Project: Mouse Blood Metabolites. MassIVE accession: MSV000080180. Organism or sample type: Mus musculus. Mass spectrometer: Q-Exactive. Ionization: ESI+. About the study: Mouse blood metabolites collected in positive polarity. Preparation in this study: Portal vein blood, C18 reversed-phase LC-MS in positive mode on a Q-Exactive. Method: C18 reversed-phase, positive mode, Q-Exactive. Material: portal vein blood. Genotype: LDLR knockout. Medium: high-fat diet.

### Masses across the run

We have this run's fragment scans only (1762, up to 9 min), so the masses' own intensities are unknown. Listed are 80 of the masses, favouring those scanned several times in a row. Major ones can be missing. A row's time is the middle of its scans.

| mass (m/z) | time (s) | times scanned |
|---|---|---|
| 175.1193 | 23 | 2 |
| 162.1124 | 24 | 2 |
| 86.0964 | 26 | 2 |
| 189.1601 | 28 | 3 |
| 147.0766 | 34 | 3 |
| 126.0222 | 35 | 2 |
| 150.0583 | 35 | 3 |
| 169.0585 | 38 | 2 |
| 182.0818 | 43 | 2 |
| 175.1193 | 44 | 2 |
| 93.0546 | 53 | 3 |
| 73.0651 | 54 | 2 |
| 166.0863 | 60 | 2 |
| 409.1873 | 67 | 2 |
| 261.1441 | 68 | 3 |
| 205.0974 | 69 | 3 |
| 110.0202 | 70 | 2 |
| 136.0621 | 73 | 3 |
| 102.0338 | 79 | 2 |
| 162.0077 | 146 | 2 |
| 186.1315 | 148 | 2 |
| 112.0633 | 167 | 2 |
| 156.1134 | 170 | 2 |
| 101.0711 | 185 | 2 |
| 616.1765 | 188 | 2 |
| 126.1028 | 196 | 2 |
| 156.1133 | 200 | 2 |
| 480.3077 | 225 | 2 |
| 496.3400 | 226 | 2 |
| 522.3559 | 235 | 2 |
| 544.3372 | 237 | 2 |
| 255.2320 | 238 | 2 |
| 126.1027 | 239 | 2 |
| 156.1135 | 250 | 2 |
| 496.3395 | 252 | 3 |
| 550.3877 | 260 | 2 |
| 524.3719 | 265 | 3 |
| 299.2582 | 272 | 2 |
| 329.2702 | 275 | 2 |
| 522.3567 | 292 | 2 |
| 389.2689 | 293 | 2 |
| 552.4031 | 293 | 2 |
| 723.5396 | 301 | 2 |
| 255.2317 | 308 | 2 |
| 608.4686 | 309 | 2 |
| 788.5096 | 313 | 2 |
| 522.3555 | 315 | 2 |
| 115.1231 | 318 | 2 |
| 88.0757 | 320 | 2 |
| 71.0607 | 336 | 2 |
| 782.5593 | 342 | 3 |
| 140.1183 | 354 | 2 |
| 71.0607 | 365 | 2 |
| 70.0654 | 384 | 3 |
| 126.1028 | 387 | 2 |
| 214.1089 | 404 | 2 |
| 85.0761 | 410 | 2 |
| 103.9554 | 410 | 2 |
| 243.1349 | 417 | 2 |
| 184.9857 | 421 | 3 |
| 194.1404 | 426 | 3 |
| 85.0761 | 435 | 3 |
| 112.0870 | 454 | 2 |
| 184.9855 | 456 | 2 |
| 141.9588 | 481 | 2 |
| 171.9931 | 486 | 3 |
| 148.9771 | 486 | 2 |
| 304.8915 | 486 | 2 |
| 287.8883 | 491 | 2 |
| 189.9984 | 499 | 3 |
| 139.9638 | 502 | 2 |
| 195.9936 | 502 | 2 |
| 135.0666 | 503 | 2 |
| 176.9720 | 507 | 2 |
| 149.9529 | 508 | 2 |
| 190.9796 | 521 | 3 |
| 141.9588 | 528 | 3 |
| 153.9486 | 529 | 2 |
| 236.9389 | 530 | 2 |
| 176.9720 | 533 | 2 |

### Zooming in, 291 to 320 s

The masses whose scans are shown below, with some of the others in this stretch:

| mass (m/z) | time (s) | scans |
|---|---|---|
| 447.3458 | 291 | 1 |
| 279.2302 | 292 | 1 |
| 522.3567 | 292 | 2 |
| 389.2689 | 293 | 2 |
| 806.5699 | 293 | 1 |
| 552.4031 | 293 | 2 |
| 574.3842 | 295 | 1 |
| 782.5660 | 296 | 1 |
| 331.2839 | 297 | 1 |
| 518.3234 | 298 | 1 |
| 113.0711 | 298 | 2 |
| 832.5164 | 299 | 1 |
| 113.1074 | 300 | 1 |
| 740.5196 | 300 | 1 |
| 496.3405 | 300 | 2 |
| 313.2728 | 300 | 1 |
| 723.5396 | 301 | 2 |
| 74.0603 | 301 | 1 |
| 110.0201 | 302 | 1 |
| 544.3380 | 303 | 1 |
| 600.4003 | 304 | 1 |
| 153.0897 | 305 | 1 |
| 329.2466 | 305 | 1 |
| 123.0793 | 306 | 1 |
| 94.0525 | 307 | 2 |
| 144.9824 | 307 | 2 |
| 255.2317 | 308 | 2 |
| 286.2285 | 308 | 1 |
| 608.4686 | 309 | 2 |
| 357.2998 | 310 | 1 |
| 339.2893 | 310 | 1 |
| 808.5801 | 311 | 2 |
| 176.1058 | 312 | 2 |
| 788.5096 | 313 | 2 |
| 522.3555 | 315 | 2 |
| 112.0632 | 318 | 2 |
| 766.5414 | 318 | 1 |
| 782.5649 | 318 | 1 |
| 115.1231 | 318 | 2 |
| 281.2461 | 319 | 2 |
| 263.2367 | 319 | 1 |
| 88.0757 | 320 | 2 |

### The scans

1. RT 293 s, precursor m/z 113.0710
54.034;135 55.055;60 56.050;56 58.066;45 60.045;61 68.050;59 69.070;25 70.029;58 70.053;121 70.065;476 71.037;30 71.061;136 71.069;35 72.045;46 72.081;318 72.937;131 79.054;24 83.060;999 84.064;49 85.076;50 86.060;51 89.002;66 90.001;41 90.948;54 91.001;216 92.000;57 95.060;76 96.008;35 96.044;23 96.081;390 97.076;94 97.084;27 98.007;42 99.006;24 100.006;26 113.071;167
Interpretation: Ion C5H9N2O+, likely [M+H]+ of C5H8N2O; structure open. (p = 0.76).
Peaks: 54.034 C3H4N+ (loss of C2H5NO); 55.055 C4H7+ (loss of CH2N2O); 56.050 C3H6N+ (loss of C2H3NO); 58.066 C3H8N+ (loss of C2HNO); 60.045 C2H6NO+ (loss of C3H3N); 68.050 C4H6N+ (loss of CH3NO); 70.029 C3H4NO+ (loss of C2H5N); 70.065 C4H8N+ (loss of HNCO); 71.061 C3H7N2+ (loss of C2H2O); 72.045 C3H6NO+ (loss of C2H3N); 83.060 C4H7N2+ (loss of CH2O); 85.076 C4H9N2+ (loss of CO); 86.060 C4H8NO+ (loss of HCN); 95.060 C5H7N2+ (loss of H2O); 113.071 precursor

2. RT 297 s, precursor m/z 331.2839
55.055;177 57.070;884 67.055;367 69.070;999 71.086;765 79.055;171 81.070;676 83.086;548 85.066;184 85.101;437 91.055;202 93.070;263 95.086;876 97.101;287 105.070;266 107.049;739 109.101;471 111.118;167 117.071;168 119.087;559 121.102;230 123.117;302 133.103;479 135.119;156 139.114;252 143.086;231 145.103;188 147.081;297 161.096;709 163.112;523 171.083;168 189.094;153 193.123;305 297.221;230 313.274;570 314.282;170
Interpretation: Ion C19H39O4+, likely [M+H]+ of C19H38O4; structure open. (p = 0.98).
Peaks: 55.055 C4H7+; 57.070 C4H9+; 67.055 C5H7+; 69.070 C5H9+; 71.086 C5H11+; 79.055 C6H7+; 81.070 C6H9+; 83.086 C6H11+; 85.066 C5H9O+; 85.101 C6H13+; 91.055 C7H7+; 93.070 C7H9+; 95.086 C7H11+; 97.101 C7H13+; 105.070 C8H9+; 107.049 C7H7O+; 109.101 C8H13+; 121.102 C9H13+; 123.117 C9H15+; 163.112 C11H15O+; 313.274 C19H37O3+ (loss of H2O)

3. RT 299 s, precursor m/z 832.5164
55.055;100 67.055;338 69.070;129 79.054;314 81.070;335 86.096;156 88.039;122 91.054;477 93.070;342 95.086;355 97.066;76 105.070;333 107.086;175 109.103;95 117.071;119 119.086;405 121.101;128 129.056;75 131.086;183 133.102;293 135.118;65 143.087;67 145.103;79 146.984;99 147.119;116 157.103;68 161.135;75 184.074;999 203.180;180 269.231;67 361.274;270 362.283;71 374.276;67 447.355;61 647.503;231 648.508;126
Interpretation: Tentatively the lipid PS 40:8 (C46H74NO10P, [M+H]+). A better scan would help confirm this. (p = 0.62).
Peaks: 55.055 C4H7+; 67.055 C5H7+; 69.070 C5H9+; 79.054 C6H7+; 81.070 C6H9+; 86.096 C5H12N+; 88.039 C3H6NO2+; 91.054 C7H7+; 93.070 C7H9+; 95.086 C7H11+; 97.066 C6H9O+; 105.070 C8H9+; 107.086 C8H11+; 119.086 C9H11+; 121.101 C9H13+; 131.086 C10H11+; 133.102 C10H13+; 146.984 C4H4O4P+; 184.074 C5H15NO4P+; 203.180 C15H23+; 361.274 C23H37O3+

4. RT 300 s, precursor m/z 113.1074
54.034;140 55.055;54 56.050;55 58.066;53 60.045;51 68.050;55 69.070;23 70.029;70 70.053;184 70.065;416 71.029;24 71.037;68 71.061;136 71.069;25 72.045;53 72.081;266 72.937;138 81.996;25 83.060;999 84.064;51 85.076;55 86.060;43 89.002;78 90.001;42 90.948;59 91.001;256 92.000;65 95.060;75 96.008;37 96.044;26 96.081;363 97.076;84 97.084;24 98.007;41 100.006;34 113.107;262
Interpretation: Ion C6H13N2+, likely [M+H]+ of C6H12N2; structure open. (p = 0.89).
Peaks: 54.034 C3H4N+ (loss of C3H9N); 55.055 C4H7+ (loss of C2H6N2); 56.050 C3H6N+ (loss of C3H7N); 58.066 C3H8N+ (loss of C3H5N); 68.050 C4H6N+ (loss of C2H7N); 70.065 C4H8N+ (loss of C2H5N); 71.061 C3H7N2+ (loss of C3H6); 72.081 C4H10N+ (loss of C2H3N); 83.060 C4H7N2+ (loss of C2H6); 85.076 C4H9N2+ (loss of C2H4); 96.081 C6H10N+ (loss of NH3); 97.076 C5H9N2+ (loss of CH4); 113.107 precursor

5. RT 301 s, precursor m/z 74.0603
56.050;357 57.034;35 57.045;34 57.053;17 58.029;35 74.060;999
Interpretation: Ion C3H8NO+, likely [M+H]+ of C3H7NO; structure open. (p = 0.96).
Peaks: 56.050 C3H6N+ (loss of H2O); 57.034 C3H5O+ (loss of NH3); 58.029 C2H4NO+ (loss of CH4); 74.060 precursor
Ranked candidates for C3H7NO [M+H]+: 42% Aminoacetone, CC(=O)CN; 6% Acetone oxime, CC(C)=NO; 3% N-Methylacetamide, CNC(C)=O; 3% 3-Aminopropanal, NCCC=O; 46% something else

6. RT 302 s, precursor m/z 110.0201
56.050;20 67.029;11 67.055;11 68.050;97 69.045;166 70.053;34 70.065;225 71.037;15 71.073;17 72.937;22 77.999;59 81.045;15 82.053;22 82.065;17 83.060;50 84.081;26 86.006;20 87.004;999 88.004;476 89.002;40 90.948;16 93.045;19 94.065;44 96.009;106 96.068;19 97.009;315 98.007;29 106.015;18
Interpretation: Unknown.

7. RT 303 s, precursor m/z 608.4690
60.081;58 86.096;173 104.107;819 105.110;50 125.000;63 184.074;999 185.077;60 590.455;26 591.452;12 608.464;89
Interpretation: Lipid LPC 24:0 (C32H66NO7P, [M+H]+), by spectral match. Belongs to lysophosphatidylcholine.
Peaks: 60.081 C3H10N+; 86.096 C5H12N+; 104.107 C5H14NO+; 125.000 C2H6O4P+; 184.074 C5H15NO4P+; 590.455 C32H65NO6P+ (loss of H2O); 608.464 precursor

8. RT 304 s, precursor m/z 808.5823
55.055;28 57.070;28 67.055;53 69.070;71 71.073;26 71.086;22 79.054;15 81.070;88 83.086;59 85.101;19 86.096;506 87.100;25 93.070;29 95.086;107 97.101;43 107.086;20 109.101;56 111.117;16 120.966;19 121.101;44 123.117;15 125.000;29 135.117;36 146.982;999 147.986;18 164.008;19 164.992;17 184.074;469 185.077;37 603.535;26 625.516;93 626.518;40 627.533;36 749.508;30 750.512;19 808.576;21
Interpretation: Tentative composition C44H84NNaO8P+. (p = 0.52).
Peaks: 67.055 C5H7+; 69.070 C5H9+; 81.070 C6H9+; 83.086 C6H11+; 86.096 C5H12N+; 95.086 C7H11+; 97.101 C7H13+; 109.101 C8H13+; 121.101 C9H13+; 146.982 C2H5NaO4P+; 808.576 precursor

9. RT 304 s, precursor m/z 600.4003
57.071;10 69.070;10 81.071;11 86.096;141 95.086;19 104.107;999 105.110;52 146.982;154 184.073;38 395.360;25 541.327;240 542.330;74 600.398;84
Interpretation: Lipid LPC 22:1 (C30H60NO7P, [M+Na]+); chains and positions are not fixed. (p = 0.94).
Peaks: 86.096 C5H12N+; 104.107 C5H14NO+; 146.982 C2H5NaO4P+; 541.327 C27H51NaO7P+ (loss of C3H9N); 600.398 precursor

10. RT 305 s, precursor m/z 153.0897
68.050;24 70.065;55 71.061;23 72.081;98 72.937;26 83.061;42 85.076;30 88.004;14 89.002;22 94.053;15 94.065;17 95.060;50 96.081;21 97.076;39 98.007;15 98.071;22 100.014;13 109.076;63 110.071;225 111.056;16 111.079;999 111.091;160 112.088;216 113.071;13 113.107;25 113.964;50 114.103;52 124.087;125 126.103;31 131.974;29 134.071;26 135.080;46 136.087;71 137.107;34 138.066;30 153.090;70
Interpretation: Losses from the precursor: C2H2O to 111.079. Small ions: 109.076 C6H9N2+, 95.060 C5H7N2+, 72.081 C4H10N+.

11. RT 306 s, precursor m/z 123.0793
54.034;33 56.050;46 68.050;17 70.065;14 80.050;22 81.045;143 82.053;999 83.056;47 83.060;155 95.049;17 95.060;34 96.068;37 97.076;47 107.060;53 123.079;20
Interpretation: Small ions: 107.060 C6H7N2+, 83.060 C4H7N2+, 81.045 C4H5N2+.

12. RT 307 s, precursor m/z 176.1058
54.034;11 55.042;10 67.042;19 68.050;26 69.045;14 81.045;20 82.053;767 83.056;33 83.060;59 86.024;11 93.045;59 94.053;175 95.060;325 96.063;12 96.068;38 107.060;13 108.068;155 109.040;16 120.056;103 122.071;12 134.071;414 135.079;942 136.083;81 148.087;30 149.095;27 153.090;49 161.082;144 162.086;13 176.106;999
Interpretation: Tentative composition C11H14NO+. A better scan would help confirm this.

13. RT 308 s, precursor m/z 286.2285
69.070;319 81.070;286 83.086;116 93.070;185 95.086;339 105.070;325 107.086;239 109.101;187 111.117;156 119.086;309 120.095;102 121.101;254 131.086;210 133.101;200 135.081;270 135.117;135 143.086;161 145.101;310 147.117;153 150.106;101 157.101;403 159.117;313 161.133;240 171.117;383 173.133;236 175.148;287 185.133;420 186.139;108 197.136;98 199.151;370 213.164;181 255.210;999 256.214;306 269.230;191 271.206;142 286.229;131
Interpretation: Small ions: 173.133 C13H17+, 171.117 C13H15+, 161.133 C12H17+, 159.117 C12H15+, 157.101 C12H13+, 147.117 C11H15+, 145.101 C11H13+, 143.086 C11H11+, 135.117 C10H15+, 133.101 C10H13+, 131.086 C10H11+, 121.101 C9H13+, 119.086 C9H11+, 111.117 C8H15+, 109.101 C8H13+, 107.086 C8H11+, 105.070 C8H9+, 95.086 C7H11+, 93.070 C7H9+, 83.086 C6H11+, 81.070 C6H9+, 69.070 C5H9+.

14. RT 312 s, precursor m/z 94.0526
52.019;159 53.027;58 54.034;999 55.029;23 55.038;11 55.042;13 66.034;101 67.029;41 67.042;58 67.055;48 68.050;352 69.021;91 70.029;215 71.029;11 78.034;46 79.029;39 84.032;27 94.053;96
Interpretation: Small ions: 66.034 C4H4N+, 54.034 C3H4N+, 52.019 C3H2N+.

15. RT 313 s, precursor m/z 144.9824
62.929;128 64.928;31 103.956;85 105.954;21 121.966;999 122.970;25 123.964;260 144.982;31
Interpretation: Reads as inorganic or metal-containing ion. (p = 0.80)

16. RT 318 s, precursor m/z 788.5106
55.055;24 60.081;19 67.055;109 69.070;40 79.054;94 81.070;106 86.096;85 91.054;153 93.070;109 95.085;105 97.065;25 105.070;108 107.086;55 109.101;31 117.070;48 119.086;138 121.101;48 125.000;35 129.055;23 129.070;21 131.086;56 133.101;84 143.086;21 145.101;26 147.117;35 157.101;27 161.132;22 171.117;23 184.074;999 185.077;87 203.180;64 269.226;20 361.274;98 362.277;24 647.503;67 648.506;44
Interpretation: Small ions: 133.101 C10H13+, 131.086 C10H11+, 119.086 C9H11+, 107.086 C8H11+, 105.070 C8H9+, 95.085 C7H11+, 93.070 C7H9+, 91.054 C7H7+, 86.096 C5H12N+, 81.070 C6H9+, 79.054 C6H7+, 67.055 C5H7+. Commonly read as 91.054 (benzyl or tropylium), though other structures fit.

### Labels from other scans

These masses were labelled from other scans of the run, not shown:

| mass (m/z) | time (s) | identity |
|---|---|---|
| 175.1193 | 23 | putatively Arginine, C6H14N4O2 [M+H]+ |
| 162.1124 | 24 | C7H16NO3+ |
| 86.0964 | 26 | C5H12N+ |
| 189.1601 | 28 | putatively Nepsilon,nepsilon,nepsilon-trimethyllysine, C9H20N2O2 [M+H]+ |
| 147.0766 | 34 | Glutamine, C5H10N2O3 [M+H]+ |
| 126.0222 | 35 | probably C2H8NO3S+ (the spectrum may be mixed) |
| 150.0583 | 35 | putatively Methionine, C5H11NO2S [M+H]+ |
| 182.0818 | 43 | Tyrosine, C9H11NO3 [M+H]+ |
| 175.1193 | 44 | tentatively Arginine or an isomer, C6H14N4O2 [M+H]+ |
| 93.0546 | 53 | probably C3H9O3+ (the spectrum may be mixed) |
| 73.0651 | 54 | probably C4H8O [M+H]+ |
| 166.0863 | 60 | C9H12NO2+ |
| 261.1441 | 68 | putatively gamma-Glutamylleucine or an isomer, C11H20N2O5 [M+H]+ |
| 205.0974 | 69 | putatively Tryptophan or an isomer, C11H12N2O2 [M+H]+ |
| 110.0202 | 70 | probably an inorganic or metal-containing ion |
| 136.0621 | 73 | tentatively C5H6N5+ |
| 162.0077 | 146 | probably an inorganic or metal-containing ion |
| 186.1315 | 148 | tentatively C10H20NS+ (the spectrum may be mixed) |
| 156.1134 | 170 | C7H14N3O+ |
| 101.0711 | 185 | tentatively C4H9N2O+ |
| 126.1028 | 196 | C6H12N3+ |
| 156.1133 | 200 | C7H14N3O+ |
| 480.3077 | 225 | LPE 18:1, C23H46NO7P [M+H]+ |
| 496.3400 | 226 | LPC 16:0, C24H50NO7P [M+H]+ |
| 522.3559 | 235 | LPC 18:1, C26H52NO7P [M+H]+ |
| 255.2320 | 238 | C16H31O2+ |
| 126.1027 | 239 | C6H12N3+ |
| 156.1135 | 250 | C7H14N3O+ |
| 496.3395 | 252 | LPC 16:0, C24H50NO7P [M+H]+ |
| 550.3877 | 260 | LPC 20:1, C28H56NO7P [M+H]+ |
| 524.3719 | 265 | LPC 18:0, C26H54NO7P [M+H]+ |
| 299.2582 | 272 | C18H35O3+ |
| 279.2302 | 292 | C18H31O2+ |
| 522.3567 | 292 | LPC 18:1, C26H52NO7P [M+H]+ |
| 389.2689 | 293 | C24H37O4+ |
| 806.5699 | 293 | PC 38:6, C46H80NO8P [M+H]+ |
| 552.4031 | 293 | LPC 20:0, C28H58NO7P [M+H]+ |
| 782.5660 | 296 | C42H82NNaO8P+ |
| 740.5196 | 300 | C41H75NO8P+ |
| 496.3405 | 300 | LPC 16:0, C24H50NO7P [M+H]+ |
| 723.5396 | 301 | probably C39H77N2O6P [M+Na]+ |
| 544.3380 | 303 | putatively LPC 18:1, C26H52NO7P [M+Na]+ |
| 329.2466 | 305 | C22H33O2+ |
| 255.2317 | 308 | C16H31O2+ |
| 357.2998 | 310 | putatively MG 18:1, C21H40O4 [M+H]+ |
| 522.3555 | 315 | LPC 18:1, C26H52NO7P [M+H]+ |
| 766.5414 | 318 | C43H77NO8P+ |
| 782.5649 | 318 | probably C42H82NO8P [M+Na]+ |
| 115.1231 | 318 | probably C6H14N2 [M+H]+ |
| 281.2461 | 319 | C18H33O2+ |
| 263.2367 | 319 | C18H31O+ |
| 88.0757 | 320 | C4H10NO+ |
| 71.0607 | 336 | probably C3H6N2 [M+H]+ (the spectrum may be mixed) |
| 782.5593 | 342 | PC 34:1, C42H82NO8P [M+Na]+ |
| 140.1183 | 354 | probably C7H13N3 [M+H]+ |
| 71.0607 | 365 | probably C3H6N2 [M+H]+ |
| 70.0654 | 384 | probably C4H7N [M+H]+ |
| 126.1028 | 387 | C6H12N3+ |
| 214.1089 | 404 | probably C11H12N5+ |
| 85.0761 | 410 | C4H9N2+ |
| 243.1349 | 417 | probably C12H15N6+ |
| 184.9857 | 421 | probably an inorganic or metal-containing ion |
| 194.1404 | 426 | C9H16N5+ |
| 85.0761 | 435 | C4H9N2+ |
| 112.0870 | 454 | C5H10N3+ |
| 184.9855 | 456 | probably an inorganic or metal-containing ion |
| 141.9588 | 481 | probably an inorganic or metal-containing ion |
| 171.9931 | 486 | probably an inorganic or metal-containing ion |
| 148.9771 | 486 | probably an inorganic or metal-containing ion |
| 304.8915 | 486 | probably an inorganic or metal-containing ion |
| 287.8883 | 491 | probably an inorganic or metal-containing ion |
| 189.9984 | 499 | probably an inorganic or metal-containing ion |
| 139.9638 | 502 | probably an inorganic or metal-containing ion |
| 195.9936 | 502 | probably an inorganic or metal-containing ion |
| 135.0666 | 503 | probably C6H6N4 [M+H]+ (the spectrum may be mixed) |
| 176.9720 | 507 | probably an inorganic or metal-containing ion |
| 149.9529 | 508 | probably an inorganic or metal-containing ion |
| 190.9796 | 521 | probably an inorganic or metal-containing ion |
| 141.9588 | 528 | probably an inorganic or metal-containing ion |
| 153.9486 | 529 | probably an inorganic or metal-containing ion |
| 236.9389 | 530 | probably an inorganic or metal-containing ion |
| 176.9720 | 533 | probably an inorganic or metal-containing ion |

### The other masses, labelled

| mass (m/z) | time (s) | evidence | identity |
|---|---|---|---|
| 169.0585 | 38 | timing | probably [M+Na]+ of the molecule that gives 147.0766 (Glutamine) |
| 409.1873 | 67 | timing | probably [2M+H]+ of the molecule that gives 205.0974 (putatively Tryptophan or an isomer) |
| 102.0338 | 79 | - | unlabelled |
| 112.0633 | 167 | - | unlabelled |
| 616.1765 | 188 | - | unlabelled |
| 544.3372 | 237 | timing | probably [M+Na]+ of the molecule that gives 522.3559 (LPC 18:1) |
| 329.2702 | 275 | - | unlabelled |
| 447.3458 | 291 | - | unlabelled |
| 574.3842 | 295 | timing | probably [M+Na]+ of the molecule that gives 552.4031 (LPC 20:0) |
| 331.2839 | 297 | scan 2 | probably C19H38O4 [M+H]+ |
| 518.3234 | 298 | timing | probably [M+Na]+ of the molecule that gives 496.3405 (LPC 16:0) |
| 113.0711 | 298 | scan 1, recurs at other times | probably C5H8N2O [M+H]+ (perhaps background, or a peak's tail) |
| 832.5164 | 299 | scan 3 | tentatively PS 40:8, C46H74NO10P [M+H]+ |
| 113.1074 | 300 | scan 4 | probably C6H12N2 [M+H]+ |
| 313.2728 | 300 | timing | probably [M+H-H2O]+ of the molecule that gives 331.2839 (C19H38O4) |
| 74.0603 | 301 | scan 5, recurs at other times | probably C3H7NO [M+H]+ (perhaps background, or a peak's tail) |
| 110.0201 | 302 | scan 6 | unlabelled |
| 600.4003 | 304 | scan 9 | LPC 22:1, C30H60NO7P [M+Na]+ |
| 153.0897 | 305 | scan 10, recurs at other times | unlabelled (perhaps background, or a peak's tail) |
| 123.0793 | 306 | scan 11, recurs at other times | unlabelled (perhaps background, or a peak's tail) |
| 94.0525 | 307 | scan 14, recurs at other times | unlabelled (perhaps background, or a peak's tail) |
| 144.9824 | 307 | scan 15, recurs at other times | probably an inorganic or metal-containing ion (perhaps background, or a peak's tail) |
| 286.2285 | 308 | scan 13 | unlabelled |
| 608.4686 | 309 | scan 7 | putatively LPC 24:0, C32H66NO7P [M+H]+ |
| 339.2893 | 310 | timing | probably [M+H-H2O]+ of the molecule that gives 357.2998 (putatively MG 18:1) |
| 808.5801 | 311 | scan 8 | tentatively C44H84NNaO8P+ |
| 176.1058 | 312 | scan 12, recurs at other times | tentatively C11H14NO+ (perhaps background, or a peak's tail) |
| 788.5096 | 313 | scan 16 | unlabelled |
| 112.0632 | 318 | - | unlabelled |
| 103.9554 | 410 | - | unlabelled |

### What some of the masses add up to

- At 34 s, 2 masses probably come from one molecule, Glutamine (C5H10N2O3): 147.0766 [M+H]+ and 169.0585 [M+Na]+.
- At 69 s, 2 masses probably come from one molecule, putatively Tryptophan or an isomer (C11H12N2O2): 205.0974 [M+H]+ and 409.1873 [2M+H]+.
- At 235 s, 2 masses probably come from one molecule, LPC 18:1 (C26H52NO7P): 522.3559 [M+H]+ and 544.3372 [M+Na]+.
- At 293 s, 2 masses probably come from one molecule, LPC 20:0 (C28H58NO7P): 552.4031 [M+H]+ and 574.3842 [M+Na]+.
- At 297 s, 2 masses probably come from one molecule, C19H38O4: 331.2839 [M+H]+ and 313.2728 [M+H-H2O]+.
- At 300 s, 2 masses probably come from one molecule, LPC 16:0 (C24H50NO7P): 496.3405 [M+H]+ and 518.3234 [M+Na]+.
- At 310 s, 2 masses probably come from one molecule, putatively MG 18:1 (C21H40O4): 357.2998 [M+H]+ and 339.2893 [M+H-H2O]+.